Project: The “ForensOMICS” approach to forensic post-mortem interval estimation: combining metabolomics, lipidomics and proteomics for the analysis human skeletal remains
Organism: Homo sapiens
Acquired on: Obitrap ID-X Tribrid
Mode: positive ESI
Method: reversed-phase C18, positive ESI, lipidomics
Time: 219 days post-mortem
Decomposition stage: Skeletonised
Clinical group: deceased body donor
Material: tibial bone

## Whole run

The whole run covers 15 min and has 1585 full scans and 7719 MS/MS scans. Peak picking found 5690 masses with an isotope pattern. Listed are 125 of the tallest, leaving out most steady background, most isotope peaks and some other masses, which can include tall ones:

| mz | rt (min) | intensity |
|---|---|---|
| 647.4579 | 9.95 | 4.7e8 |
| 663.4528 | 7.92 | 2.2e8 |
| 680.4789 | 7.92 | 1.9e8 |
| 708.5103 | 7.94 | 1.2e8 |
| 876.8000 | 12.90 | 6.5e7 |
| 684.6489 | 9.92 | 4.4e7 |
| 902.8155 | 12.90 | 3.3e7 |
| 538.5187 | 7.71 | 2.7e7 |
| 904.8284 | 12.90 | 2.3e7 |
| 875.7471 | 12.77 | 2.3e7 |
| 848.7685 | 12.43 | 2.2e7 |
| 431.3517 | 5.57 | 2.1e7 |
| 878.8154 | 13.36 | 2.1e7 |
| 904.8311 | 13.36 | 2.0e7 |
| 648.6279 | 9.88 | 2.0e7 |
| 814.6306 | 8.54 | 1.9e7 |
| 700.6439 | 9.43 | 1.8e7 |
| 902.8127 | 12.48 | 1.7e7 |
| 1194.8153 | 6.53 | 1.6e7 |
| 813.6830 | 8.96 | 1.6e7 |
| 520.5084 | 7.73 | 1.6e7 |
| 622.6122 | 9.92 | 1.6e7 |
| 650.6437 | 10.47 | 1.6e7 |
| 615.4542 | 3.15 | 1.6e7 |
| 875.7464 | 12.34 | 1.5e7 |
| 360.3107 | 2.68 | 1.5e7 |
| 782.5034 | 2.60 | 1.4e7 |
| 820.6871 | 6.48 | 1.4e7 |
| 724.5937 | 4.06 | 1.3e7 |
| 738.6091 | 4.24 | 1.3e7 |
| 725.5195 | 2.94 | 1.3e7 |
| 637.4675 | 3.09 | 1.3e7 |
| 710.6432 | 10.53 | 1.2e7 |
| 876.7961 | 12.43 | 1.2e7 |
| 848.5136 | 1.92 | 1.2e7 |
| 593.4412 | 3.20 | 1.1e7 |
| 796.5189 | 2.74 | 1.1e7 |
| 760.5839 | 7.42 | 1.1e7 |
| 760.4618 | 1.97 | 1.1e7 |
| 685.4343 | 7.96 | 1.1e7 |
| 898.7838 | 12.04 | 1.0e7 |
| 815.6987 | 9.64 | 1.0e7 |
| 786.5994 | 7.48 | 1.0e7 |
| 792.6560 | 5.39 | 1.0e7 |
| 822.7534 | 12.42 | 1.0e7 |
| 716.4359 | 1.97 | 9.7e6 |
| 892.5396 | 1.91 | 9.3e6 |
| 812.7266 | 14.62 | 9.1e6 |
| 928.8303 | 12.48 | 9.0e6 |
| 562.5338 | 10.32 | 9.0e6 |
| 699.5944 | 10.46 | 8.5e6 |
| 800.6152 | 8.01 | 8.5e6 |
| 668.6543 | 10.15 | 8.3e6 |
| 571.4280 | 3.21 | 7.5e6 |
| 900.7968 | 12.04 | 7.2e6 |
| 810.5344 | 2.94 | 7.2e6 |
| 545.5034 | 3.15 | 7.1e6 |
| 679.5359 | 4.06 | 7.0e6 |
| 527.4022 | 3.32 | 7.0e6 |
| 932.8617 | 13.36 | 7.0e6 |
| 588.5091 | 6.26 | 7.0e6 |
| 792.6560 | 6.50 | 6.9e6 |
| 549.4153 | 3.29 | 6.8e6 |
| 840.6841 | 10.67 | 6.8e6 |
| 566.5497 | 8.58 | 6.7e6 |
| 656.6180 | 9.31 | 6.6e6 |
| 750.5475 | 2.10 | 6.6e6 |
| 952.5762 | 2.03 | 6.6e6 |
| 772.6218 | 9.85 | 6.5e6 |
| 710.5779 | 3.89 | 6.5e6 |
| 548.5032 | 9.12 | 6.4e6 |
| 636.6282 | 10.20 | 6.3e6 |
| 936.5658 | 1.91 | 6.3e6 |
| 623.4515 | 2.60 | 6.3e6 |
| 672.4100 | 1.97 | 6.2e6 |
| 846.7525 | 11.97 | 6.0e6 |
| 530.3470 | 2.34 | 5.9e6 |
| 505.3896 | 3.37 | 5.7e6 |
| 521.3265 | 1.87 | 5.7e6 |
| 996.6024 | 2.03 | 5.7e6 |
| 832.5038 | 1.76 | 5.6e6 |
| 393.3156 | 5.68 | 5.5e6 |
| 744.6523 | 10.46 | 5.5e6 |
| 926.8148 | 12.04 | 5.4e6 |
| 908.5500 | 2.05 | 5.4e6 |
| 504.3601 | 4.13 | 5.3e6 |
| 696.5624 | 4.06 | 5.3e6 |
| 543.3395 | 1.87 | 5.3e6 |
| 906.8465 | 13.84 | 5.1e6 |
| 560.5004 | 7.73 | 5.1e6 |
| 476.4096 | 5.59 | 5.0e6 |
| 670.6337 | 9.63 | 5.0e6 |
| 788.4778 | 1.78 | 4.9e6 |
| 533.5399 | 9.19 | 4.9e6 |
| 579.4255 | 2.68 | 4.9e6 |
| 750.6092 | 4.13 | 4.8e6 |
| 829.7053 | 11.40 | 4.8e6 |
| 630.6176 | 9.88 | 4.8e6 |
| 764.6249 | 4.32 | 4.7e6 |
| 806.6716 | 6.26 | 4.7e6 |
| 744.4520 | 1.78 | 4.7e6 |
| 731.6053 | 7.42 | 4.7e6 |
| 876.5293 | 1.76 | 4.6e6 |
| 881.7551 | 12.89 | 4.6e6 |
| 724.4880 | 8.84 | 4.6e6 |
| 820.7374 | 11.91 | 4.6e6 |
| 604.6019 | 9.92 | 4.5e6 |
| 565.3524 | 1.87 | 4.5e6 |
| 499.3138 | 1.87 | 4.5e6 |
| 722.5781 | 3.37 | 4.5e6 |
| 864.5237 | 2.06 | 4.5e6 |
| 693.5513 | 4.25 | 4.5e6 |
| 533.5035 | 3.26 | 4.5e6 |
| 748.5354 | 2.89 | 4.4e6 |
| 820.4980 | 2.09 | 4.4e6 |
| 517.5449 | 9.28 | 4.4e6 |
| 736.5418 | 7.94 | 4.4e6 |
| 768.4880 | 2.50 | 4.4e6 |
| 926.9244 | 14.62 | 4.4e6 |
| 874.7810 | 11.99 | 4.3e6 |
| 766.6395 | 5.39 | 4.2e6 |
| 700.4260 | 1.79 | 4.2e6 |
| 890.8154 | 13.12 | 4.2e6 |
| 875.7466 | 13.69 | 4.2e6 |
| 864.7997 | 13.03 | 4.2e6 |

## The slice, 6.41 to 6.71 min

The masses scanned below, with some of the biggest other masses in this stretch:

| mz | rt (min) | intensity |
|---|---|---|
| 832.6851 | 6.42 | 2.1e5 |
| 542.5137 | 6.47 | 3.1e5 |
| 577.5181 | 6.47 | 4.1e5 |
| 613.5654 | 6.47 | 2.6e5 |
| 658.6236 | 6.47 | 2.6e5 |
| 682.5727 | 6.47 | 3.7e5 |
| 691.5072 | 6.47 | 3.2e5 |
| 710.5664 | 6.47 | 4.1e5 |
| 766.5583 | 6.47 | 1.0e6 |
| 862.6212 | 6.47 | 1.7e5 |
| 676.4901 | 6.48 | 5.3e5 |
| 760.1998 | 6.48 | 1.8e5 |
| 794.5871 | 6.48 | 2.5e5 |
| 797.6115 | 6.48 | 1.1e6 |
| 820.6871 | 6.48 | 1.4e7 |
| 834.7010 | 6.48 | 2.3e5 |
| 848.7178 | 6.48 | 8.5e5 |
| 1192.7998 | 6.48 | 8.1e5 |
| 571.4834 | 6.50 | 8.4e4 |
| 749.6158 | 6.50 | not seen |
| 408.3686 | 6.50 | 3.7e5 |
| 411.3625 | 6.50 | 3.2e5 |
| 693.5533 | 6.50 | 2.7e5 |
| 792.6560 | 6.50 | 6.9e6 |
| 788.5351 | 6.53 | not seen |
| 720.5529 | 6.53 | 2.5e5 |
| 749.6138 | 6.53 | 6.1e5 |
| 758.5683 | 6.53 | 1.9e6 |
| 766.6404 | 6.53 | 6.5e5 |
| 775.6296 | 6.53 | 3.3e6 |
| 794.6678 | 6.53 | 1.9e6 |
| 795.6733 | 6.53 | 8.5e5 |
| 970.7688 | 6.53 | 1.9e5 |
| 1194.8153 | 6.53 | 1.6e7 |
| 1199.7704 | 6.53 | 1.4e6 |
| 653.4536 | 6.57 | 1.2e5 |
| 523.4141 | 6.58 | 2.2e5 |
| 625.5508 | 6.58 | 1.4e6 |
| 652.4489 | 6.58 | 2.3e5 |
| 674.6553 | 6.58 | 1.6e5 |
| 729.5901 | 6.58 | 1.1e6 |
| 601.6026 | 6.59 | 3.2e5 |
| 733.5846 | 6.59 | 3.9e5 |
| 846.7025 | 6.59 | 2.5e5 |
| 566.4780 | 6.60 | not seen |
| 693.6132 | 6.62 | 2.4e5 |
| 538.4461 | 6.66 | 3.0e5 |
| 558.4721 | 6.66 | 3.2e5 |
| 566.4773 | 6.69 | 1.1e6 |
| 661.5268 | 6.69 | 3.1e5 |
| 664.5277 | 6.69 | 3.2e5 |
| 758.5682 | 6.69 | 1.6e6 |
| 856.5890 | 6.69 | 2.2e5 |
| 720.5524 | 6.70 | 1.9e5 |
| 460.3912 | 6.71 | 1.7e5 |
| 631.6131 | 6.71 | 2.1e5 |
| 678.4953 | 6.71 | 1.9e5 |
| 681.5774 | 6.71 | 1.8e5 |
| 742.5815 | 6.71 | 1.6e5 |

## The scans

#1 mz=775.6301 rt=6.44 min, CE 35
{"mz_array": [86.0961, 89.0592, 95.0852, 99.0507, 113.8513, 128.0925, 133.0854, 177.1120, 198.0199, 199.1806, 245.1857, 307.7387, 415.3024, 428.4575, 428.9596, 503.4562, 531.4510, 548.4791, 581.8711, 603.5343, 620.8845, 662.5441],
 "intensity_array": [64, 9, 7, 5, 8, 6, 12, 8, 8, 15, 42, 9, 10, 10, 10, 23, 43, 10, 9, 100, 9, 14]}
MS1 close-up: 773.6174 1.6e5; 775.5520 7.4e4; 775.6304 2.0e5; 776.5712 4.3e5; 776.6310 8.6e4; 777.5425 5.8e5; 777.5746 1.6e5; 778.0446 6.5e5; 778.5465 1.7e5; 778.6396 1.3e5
Ion formula probably C45H83N4O6+. (p = 0.74).
Annotated peaks: 662.5441 C39H72N3O5+ | 603.5343 C39H71O4+ | 548.4791 C35H64O4+• | 531.4510 C33H59N2O3+ | 503.4562 C32H59N2O2+ | 428.4575 C26H58N3O+ | 245.1857 C12H25N2O3+ | 199.1806 C11H23N2O+ | 95.0852 C7H11+ | 86.0961 C5H12N+

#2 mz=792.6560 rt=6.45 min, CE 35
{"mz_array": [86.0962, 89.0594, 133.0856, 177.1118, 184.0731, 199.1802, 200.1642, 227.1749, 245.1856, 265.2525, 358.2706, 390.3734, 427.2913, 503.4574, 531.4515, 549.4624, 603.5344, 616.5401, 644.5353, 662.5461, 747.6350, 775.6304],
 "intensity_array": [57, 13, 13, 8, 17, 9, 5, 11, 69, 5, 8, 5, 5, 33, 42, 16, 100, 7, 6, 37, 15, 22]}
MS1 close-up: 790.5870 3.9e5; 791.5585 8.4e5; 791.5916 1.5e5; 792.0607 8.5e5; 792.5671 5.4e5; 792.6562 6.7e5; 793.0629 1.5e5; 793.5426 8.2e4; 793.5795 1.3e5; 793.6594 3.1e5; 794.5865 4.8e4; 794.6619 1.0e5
C45H86N5O6+; most likely C45H82N4O6 as [M+NH4]+. No structure assigned. (p = 0.72) The spectrum may be mixed.
Annotated peaks: 775.6304 C45H83N4O6+ (loss of NH3) | 747.6350 C44H83N4O5+ (loss of CH3NO) | 644.5353 C39H70N3O4+ | 616.5401 C38H70N3O3+ | 603.5344 C39H71O4+ | 549.4624 C33H61N2O4+ | 531.4515 C33H59N2O3+ | 503.4574 C32H59N2O2+ | 265.2525 C18H33O+ | 245.1856 C12H25N2O3+ | 227.1749 C12H23N2O2+ | 200.1642 C11H22NO2+ | 199.1802 C11H23N2O+ | 86.0962 C5H12N+

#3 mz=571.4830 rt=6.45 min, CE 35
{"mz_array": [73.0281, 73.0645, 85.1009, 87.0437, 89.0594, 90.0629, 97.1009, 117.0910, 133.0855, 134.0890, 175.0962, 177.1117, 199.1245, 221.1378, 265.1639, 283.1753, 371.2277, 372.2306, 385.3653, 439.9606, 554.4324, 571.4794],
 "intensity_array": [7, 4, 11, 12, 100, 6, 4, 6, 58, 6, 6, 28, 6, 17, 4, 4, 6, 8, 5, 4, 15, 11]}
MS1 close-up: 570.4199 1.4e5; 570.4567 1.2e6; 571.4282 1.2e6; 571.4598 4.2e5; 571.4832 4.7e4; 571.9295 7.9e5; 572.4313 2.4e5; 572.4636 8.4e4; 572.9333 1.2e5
By mass alone: 117.0910 C6H13O2+, 89.0594 C4H9O2+, 87.0437 C4H7O2+, 85.1009 C6H13+, 73.0281 C3H5O2+. Commonly read as 89.0594 (polyethylene glycol unit), though other structures fit. The spectrum may be mixed.

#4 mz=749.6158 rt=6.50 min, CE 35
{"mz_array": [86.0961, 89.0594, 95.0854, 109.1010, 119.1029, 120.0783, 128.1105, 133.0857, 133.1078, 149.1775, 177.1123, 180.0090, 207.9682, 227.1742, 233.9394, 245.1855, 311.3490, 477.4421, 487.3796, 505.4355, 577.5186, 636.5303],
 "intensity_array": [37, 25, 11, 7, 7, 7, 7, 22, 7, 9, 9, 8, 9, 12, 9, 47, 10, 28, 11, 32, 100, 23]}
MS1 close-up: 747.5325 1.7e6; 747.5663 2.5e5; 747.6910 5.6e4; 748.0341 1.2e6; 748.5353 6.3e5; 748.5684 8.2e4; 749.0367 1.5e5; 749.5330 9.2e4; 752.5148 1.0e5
Tentatively the lipid PC O-33:1 (C41H82NO7P, [M+NH4]+). (p = 0.60).
Annotated peaks: 636.5303 C35H75NO6P+ | 505.4355 C29H62O4P+ | 477.4421 C28H62O3P+ | 245.1855 C12H25N2O3+ | 227.1742 C12H23N2O2+ | 109.1010 C8H13+ | 95.0854 C7H11+ | 86.0961 C5H12N+

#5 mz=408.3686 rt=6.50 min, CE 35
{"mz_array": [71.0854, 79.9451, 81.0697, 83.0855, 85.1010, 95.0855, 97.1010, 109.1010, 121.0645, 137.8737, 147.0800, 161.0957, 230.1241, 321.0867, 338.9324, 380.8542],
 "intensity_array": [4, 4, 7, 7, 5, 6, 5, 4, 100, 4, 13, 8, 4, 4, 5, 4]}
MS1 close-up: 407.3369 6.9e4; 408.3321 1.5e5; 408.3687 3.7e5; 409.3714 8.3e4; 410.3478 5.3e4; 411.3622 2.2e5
By mass alone: 121.0645 C8H9O+, 95.0855 C7H11+, 83.0855 C6H11+, 81.0697 C6H9+.

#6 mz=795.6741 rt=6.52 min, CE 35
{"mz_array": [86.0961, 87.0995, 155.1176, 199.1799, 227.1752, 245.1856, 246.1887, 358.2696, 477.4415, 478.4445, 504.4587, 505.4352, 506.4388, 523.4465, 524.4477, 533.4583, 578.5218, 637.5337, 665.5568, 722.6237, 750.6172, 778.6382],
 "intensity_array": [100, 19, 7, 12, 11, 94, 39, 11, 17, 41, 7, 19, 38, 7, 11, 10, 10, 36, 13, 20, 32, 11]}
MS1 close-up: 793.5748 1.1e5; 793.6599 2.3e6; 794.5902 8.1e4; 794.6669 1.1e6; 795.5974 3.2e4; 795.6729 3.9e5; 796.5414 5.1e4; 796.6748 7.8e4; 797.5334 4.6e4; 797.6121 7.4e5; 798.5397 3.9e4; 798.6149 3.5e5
Mass differences fit C2H7N to 750.6172. By mass alone: 155.1176 C8H15N2O+, 86.0961 C5H12N+. Commonly read as 86.0961 (leucine or isoleucine immonium), though other structures fit.

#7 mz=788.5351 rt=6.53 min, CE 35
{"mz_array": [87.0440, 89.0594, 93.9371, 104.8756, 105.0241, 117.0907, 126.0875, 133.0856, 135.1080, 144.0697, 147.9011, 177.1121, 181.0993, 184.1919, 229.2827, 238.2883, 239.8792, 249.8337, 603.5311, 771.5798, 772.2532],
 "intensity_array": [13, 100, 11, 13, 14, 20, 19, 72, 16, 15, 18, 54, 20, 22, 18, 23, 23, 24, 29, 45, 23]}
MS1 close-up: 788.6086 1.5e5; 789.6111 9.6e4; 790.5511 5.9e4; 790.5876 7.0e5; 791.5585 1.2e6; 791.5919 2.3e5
By mass alone: 117.0907 C6H13O2+, 89.0594 C4H9O2+, 87.0440 C4H7O2+. Commonly read as 89.0594 (polyethylene glycol unit), though other structures fit.

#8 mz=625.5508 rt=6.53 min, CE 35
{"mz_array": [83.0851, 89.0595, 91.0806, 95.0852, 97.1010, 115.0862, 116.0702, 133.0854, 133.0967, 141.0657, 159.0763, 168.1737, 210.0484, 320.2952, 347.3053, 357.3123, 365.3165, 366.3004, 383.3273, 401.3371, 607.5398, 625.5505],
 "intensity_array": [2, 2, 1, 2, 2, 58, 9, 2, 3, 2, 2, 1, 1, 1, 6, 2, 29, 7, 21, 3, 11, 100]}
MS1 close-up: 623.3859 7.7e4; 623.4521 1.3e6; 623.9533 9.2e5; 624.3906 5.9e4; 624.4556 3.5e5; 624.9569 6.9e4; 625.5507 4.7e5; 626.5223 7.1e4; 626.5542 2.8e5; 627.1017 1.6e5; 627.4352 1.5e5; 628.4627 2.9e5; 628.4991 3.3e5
C37H73N2O5+; most likely C37H72N2O5 as [M+H]+. No structure assigned. (p = 0.97).
Annotated peaks: 625.5505 C37H73N2O5+ precursor | 607.5398 C37H71N2O4+ (loss of H2O) | 401.3371 C22H45N2O4+ | 366.3004 C22H40NO3+ | 116.0702 C5H10NO2+ | 115.0862 C5H11N2O+
Possible structures for C37H72N2O5 [M+H]+ (probability): Ornithine-containing lipid, CC(C)CCCCCCCCCCCC(=O)OC(CCCCCCCCCCCC(C)C)CC(=O)NC(CCCN)C(=O)O: 0.13 | none of these: 0.87

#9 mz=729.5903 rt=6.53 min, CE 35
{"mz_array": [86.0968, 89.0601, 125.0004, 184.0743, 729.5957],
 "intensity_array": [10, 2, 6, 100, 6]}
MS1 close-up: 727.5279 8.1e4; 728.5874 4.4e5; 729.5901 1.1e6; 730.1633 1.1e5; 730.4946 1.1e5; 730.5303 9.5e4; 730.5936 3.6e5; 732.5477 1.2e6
Lipid SM 36:2;O2 (C41H81N2O6P, [M+H]+); chains and positions are not fixed. (p = 0.99).
Annotated peaks: 729.5957 C41H82N2O6P+ precursor | 125.0004 C2H6O4P+ | 86.0968 C5H12N+

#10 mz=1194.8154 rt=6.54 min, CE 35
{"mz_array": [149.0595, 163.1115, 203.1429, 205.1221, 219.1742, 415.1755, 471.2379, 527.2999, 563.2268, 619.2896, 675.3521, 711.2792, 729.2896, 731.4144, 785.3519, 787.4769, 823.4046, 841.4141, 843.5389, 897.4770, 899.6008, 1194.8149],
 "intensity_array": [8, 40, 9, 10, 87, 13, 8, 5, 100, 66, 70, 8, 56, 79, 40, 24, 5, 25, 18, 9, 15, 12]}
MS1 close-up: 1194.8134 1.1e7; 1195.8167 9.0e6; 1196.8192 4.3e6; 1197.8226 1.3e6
Ion formula probably C73H112NO12+. Another ion of the same compound would help confirm this. (p = 0.84).
Annotated peaks: 1194.8149 C73H112NO12+ precursor | 899.6008 C56H83O9+ | 897.4770 C53H69O12+ | 843.5389 C52H75O9+ | 841.4141 C49H61O12+ | 787.4769 C48H67O9+ | 785.3519 C45H53O12+ | 731.4144 C44H59O9+ | 729.2896 C41H45O12+ | 675.3521 C40H51O9+ | 471.2379 C27H35O7+ | 415.1755 C26H25NO4+• | 219.1742 C15H23O+ | 205.1221 C13H17O2+ | 203.1429 C14H19O+ | 163.1115 C11H15O+ | 149.0595 C9H9O2+

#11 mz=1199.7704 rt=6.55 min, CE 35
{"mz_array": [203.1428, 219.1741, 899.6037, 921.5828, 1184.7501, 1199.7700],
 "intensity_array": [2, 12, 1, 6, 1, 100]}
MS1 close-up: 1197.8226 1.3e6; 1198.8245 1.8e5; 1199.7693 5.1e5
Antioxidant 1010, CC(C)(C)c1cc(CCC(=O)OCC(COC(=O)CCc2cc(C(C)(C)C)c(O)c(C(C)(C)C)c2)(COC(=O)CCc2cc(C(C)(C)C)c(O)c(C(C)(C)C)c2)COC(=O)CCc2cc(C(C)(C)C)c(O)c(C(C)(C)C)c2)cc(C(C)(C)C)c1O; C73H108O12, [M+Na]+. No standard was run. (p = 0.92).
Annotated peaks: 1199.7700 C73H108NaO12+ precursor | 899.6037 C56H83O9+ | 219.1741 C15H23O+ from *Cc1cc(C(C)(C)C)c(O)c(C(C)(C)C)c1 | 203.1428 C14H19O+
Possible structures for C73H108O12 [M+Na]+ (probability): Antioxidant 1010, CC(C)(C)c1cc(CCC(=O)OCC(COC(=O)CCc2cc(C(C)(C)C)c(O)c(C(C)(C)C)c2)(COC(=O)CCc2cc(C(C)(C)C)c(O)c(C(C)(C)C)c2)COC(=O)CCc2cc(C(C)(C)C)c(O)c(C(C)(C)C)c2)cc(C(C)(C)C)c1O: 0.92 | none of these: 0.08

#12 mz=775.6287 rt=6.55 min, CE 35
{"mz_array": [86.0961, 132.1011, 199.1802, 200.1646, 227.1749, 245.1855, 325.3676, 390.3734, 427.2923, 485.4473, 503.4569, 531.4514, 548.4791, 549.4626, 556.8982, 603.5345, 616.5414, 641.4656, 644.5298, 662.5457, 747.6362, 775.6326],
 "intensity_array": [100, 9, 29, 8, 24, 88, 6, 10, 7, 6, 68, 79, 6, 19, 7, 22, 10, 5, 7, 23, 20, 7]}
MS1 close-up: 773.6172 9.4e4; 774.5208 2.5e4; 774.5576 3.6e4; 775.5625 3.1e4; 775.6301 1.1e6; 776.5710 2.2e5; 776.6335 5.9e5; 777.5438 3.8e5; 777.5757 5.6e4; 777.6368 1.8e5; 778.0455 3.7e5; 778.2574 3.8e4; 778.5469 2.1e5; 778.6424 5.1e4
Elutes with scan 2, and the two masses fit one molecule, C45H82N4O6, as [M+NH4]+ there and [M+H]+ here. The ion is then C45H83N4O6+.
Annotated peaks: 775.6326 C45H83N4O6+ precursor | 747.6362 C44H83N4O5+ (loss of CO) | 662.5457 C39H72N3O5+ | 603.5345 C39H71O4+ | 549.4626 C33H61N2O4+ | 531.4514 C33H59N2O3+ | 503.4569 C32H59N2O2+ | 245.1855 C12H25N2O3+ | 227.1749 C12H23N2O2+ | 200.1646 C11H22NO2+ | 199.1802 C11H23N2O+ | 132.1011 C6H14NO2+ | 86.0961 C5H12N+

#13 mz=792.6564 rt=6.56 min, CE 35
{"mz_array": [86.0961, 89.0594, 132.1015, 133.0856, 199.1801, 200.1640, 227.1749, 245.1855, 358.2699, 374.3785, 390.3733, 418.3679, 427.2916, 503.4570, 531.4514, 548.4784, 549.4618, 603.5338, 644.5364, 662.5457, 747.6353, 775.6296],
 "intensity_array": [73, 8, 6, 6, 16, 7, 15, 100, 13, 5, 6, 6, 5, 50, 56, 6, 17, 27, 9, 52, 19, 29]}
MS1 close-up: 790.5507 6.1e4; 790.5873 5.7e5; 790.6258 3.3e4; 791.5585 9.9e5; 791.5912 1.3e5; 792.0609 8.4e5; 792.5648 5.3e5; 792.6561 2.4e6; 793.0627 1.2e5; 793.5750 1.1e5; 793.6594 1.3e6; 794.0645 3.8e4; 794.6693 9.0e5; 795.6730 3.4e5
C45H86N5O6+; most likely C45H82N4O6 as [M+NH4]+. No structure assigned. (p = 0.72).
Annotated peaks: 775.6296 C45H83N4O6+ (loss of NH3) | 747.6353 C44H83N4O5+ (loss of CH3NO) | 662.5457 C39H72N3O5+ | 603.5338 C39H71O4+ | 549.4618 C33H61N2O4+ | 531.4514 C33H59N2O3+ | 503.4570 C32H59N2O2+ | 418.3679 C27H48NO2+ | 358.2699 C18H36N3O4+ | 245.1855 C12H25N2O3+ | 227.1749 C12H23N2O2+ | 200.1640 C11H22NO2+ | 199.1801 C11H23N2O+ | 132.1015 C6H14NO2+ | 86.0961 C5H12N+

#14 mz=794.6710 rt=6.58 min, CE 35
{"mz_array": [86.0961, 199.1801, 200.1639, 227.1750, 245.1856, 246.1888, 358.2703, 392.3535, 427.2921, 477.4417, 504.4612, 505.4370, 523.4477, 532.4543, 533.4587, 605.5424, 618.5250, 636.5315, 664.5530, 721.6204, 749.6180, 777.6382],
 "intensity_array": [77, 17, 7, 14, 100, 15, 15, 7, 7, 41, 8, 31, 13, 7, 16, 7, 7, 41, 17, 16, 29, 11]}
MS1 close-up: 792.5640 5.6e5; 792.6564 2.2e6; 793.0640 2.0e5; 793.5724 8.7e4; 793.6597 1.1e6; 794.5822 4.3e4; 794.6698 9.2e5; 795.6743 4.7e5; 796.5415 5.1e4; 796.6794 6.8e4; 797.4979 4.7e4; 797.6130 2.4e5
By mass alone: 86.0961 C5H12N+.

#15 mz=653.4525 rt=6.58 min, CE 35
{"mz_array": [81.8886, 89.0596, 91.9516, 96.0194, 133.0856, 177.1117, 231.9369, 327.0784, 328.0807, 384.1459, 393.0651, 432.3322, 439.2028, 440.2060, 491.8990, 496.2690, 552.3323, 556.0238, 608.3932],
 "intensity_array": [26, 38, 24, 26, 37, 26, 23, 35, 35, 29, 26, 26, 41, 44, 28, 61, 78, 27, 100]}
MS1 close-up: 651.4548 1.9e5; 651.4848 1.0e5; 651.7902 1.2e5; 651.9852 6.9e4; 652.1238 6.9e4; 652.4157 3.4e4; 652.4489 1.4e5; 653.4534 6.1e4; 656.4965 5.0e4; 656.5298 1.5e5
Mass differences fit C2H7N to 608.3932. By mass alone: 89.0596 C4H9O2+. Commonly read as 89.0596 (polyethylene glycol unit), though other structures fit.

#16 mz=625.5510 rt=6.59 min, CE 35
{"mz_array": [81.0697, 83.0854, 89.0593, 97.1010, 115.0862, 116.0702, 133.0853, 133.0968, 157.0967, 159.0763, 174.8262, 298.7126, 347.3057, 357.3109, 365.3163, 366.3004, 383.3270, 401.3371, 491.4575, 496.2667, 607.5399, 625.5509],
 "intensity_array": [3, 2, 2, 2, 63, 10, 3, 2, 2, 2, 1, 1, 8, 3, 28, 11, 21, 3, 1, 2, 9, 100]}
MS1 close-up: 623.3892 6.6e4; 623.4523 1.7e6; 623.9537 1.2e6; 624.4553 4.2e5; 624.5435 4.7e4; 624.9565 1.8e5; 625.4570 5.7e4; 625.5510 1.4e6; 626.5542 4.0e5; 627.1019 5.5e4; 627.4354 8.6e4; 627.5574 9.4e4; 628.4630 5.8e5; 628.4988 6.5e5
C37H73N2O5+; most likely C37H72N2O5 as [M+H]+. No structure assigned. (p = 0.97). Likely class: Carboxylic acids and derivatives.
Annotated peaks: 625.5509 C37H73N2O5+ precursor | 607.5399 C37H71N2O4+ (loss of H2O) | 401.3371 C22H45N2O4+ | 383.3270 C22H43N2O3+ | 366.3004 C22H40NO3+ | 365.3163 C22H41N2O2+ | 357.3109 C20H41N2O3+ | 116.0702 C5H10NO2+ | 115.0862 C5H11N2O+ | 81.0697 C6H9+
Possible structures for C37H72N2O5 [M+H]+ (probability): Ornithine-containing lipid, CC(C)CCCCCCCCCCCC(=O)OC(CCCCCCCCCCCC(C)C)CC(=O)NC(CCCN)C(=O)O: 0.13 | none of these: 0.87

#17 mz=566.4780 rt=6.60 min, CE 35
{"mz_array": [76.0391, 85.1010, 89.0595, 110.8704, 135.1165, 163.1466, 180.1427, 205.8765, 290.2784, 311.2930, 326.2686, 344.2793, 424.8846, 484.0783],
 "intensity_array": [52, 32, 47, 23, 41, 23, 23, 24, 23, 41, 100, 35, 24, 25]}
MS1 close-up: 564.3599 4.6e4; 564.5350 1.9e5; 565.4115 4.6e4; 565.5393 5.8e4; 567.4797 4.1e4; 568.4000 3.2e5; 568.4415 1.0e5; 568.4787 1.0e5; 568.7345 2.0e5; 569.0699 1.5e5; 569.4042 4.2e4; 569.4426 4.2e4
Ion formula probably C34H64NO5+. This scan alone may not settle the call. (p = 0.68).
Annotated peaks: 344.2793 C19H38NO4+ | 326.2686 C19H36NO3+ | 311.2930 C20H39O2+ | 135.1165 C10H15+ | 85.1010 C6H13+ | 76.0391 C2H6NO2+

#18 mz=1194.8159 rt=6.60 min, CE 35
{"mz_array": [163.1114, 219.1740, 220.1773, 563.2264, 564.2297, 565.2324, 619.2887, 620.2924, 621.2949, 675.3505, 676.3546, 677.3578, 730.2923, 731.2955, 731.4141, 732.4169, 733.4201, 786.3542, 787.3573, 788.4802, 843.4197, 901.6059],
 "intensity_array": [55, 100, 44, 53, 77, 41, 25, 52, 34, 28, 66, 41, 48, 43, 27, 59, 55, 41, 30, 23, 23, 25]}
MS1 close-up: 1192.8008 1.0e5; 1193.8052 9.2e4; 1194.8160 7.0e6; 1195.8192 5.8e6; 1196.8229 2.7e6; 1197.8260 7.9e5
Elutes with scan 11, and the two masses fit one molecule, C73H108O12, as [M+Na]+ there and [M+NH4]+ here. So this ion is probably C73H112NO12+.

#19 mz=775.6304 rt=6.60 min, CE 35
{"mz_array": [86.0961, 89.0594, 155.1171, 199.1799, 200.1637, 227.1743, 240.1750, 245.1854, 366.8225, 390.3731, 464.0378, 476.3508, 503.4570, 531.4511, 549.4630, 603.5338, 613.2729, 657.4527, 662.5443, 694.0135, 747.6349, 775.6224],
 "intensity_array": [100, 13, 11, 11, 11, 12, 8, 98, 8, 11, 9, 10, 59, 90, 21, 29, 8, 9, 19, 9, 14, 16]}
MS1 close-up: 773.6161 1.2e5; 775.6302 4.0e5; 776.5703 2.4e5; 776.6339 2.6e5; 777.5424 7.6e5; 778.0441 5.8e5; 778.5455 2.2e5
Elutes with scan 2, and together they fit one molecule, C45H82N4O6, as [M+NH4]+ there and [M+H]+ here. The ion is then C45H83N4O6+.
Annotated peaks: 775.6224 C45H83N4O6+ precursor | 747.6349 C44H83N4O5+ (loss of CO) | 662.5443 C39H72N3O5+ | 603.5338 C39H71O4+ | 531.4511 C33H59N2O3+ | 503.4570 C32H59N2O2+ | 390.3731 C26H48NO+ | 245.1854 C12H25N2O3+ | 227.1743 C12H23N2O2+ | 200.1637 C11H22NO2+ | 199.1799 C11H23N2O+ | 155.1171 C8H15N2O+ | 86.0961 C5H12N+

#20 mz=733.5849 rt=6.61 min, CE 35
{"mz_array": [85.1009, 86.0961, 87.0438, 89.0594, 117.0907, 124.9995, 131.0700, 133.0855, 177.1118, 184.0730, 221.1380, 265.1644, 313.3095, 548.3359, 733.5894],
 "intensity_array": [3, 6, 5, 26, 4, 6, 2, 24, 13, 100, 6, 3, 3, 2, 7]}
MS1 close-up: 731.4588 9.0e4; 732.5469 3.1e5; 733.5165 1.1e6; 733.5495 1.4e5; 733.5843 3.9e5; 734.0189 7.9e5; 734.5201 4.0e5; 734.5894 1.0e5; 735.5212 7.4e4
Tentatively the lipid SM 35:1;O3 (C40H81N2O7P, [M+H]+). (p = 0.56) The spectrum may be mixed.
Annotated peaks: 733.5894 C40H82N2O7P+ precursor | 184.0730 C5H15NO4P+ | 124.9995 C2H6O4P+ | 87.0438 C4H7O2+ | 86.0961 C5H12N+

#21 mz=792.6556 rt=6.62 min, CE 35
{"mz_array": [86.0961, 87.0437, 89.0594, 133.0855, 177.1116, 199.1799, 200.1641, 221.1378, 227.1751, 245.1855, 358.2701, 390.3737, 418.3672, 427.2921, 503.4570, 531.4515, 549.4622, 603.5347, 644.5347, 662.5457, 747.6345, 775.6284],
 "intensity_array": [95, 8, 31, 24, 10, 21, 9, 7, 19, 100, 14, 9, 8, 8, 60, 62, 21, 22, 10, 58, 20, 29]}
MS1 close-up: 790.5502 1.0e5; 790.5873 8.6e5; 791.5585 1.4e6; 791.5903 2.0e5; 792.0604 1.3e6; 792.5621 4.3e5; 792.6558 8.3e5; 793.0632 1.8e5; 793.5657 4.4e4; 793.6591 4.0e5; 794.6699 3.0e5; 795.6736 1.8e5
C45H86N5O6+; most likely C45H82N4O6 as [M+NH4]+. No structure assigned. (p = 0.72) The spectrum may be mixed.
Annotated peaks: 775.6284 C45H83N4O6+ (loss of NH3) | 747.6345 C44H83N4O5+ (loss of CH3NO) | 662.5457 C39H72N3O5+ | 644.5347 C39H70N3O4+ | 603.5347 C39H71O4+ | 549.4622 C33H61N2O4+ | 531.4515 C33H59N2O3+ | 503.4570 C32H59N2O2+ | 418.3672 C27H48NO2+ | 245.1855 C12H25N2O3+ | 227.1751 C12H23N2O2+ | 200.1641 C11H22NO2+ | 199.1799 C11H23N2O+ | 87.0437 C4H7O2+ | 86.0961 C5H12N+

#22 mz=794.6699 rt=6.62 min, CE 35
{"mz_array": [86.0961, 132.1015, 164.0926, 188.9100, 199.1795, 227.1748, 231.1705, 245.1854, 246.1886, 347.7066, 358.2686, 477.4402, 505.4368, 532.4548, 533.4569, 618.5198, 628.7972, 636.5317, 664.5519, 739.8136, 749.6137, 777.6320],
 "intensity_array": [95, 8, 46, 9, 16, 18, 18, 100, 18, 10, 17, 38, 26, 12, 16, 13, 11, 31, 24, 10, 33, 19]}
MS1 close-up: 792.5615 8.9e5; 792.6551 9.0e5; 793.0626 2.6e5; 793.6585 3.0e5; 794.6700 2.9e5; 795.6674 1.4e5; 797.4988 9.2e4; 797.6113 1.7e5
By mass alone: 164.0926 C7H10N5+, 132.1015 C6H14NO2+, 86.0961 C5H12N+. Commonly read as 86.0961 (leucine or isoleucine immonium), though other structures fit.

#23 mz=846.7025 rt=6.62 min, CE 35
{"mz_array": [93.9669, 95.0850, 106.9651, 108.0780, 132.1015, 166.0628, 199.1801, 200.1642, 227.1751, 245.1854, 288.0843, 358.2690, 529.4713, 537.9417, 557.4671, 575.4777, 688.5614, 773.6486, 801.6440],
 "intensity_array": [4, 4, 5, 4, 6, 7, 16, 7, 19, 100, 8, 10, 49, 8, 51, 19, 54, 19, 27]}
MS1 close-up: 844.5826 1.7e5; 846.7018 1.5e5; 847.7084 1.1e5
Mass differences fit C2H7N to 801.6440. By mass alone: 132.1015 C6H14NO2+.

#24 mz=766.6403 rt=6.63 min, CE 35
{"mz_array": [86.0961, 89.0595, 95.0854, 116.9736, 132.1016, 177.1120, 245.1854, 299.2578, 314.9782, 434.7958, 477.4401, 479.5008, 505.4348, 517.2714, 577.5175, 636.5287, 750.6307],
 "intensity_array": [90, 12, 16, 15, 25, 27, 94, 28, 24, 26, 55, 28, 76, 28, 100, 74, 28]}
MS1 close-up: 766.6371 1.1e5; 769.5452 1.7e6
By mass alone: 132.1016 C6H14NO2+, 95.0854 C7H11+, 89.0595 C4H9O2+, 86.0961 C5H12N+. Commonly read as 86.0961 (leucine or isoleucine immonium), though other structures fit.

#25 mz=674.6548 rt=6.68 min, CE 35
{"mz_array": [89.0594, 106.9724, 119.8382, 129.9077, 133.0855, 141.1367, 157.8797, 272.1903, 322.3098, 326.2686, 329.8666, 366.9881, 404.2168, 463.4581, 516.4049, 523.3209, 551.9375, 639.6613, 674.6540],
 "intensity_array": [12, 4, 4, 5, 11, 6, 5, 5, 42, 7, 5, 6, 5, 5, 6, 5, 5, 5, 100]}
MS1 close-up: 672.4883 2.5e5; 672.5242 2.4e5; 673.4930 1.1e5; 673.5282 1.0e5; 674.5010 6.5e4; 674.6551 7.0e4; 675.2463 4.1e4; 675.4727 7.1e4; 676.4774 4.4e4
[M+H]+ of C43H83N3O2; a weak lead is CCCCCCCCC=CCCCCCCCC(=O)NCCCN(C)CCCNC(=O)CCCCCCCC=CCCCCCCCC or something close to it. The spectrum may be mixed.

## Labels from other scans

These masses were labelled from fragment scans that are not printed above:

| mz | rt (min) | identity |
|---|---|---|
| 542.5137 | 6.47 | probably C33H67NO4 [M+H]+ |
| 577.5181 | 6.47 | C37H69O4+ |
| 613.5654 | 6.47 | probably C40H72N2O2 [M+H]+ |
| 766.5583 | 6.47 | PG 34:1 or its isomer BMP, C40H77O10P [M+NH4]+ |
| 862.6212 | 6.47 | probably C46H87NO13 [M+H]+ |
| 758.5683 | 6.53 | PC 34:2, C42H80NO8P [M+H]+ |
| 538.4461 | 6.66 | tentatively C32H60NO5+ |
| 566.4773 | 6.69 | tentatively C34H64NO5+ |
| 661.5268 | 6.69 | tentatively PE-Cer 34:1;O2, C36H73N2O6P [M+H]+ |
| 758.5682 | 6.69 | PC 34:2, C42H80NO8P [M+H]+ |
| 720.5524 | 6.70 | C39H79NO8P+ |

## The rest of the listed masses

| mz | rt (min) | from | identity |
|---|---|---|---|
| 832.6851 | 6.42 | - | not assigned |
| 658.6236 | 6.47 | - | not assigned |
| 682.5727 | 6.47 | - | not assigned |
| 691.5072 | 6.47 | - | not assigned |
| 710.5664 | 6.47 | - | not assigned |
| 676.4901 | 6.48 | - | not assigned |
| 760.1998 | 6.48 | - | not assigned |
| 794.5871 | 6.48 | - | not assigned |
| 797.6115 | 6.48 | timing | probably [M+Na]+ of the molecule that gives 792.6560 (C45H82N4O6) |
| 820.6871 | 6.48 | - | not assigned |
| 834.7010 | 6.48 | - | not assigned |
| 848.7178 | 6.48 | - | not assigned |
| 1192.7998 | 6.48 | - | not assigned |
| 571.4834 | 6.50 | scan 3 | not assigned |
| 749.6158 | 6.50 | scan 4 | tentatively PC O-33:1, C41H82NO7P [M+NH4]+ (not in the survey scan, so doubtful) |
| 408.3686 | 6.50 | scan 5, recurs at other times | not assigned (perhaps background, or a peak's tail) |
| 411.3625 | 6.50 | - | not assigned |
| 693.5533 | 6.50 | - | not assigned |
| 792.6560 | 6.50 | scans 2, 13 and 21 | probably C45H82N4O6 [M+NH4]+ (the spectrum may be mixed) |
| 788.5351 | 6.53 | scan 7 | not assigned |
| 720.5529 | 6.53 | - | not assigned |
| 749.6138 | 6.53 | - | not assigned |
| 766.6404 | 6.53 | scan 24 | not assigned |
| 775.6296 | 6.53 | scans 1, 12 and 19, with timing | probably [M+H]+ of the molecule that gives 792.6560 (C45H82N4O6) |
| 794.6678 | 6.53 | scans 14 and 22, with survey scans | probably an isotope peak of 792.6560 |
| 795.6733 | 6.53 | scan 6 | not assigned |
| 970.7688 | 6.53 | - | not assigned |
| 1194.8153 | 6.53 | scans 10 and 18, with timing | probably [M+NH4]+ of the molecule that gives 1199.7704 (Antioxidant 1010), usually a lab contaminant |
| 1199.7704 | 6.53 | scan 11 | Antioxidant 1010, C73H108O12 [M+Na]+, usually a lab contaminant |
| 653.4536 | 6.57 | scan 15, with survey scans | probably an isotope peak of 652.4489 |
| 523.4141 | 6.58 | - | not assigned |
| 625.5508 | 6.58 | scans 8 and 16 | probably C37H72N2O5 [M+H]+ |
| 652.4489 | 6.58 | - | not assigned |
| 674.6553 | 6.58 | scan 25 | tentatively CCCCCCCCC=CCCCCCCCC(=O)NCCCN(C)CCCNC(=O)CCCCCCCC=CCCCCCCCC or an isomer, C43H83N3O2 [M+H]+ (the spectrum may be mixed) |
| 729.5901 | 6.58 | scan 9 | SM 36:2;O2, C41H81N2O6P [M+H]+ |
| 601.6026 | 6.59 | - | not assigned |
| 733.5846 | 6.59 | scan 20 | tentatively SM 35:1;O3, C40H81N2O7P [M+H]+ (the spectrum may be mixed) |
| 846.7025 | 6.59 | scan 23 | not assigned |
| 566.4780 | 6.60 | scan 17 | tentatively C34H64NO5+ (not in the survey scan, so doubtful) |
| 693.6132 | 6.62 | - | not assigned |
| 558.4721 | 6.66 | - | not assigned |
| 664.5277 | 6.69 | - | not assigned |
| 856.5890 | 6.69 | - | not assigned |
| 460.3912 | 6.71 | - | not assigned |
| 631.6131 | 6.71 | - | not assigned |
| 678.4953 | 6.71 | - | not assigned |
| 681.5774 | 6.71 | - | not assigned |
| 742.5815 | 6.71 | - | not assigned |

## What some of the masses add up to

- At 6.50 min, 3 masses probably come from one molecule, C45H82N4O6: 792.6560 [M+NH4]+, 775.6296 [M+H]+ and 797.6115 [M+Na]+.
- At 6.53 min, 2 masses probably come from one molecule, Antioxidant 1010 (C73H108O12), usually a lab contaminant: 1199.7704 [M+Na]+ and 1194.8153 [M+NH4]+.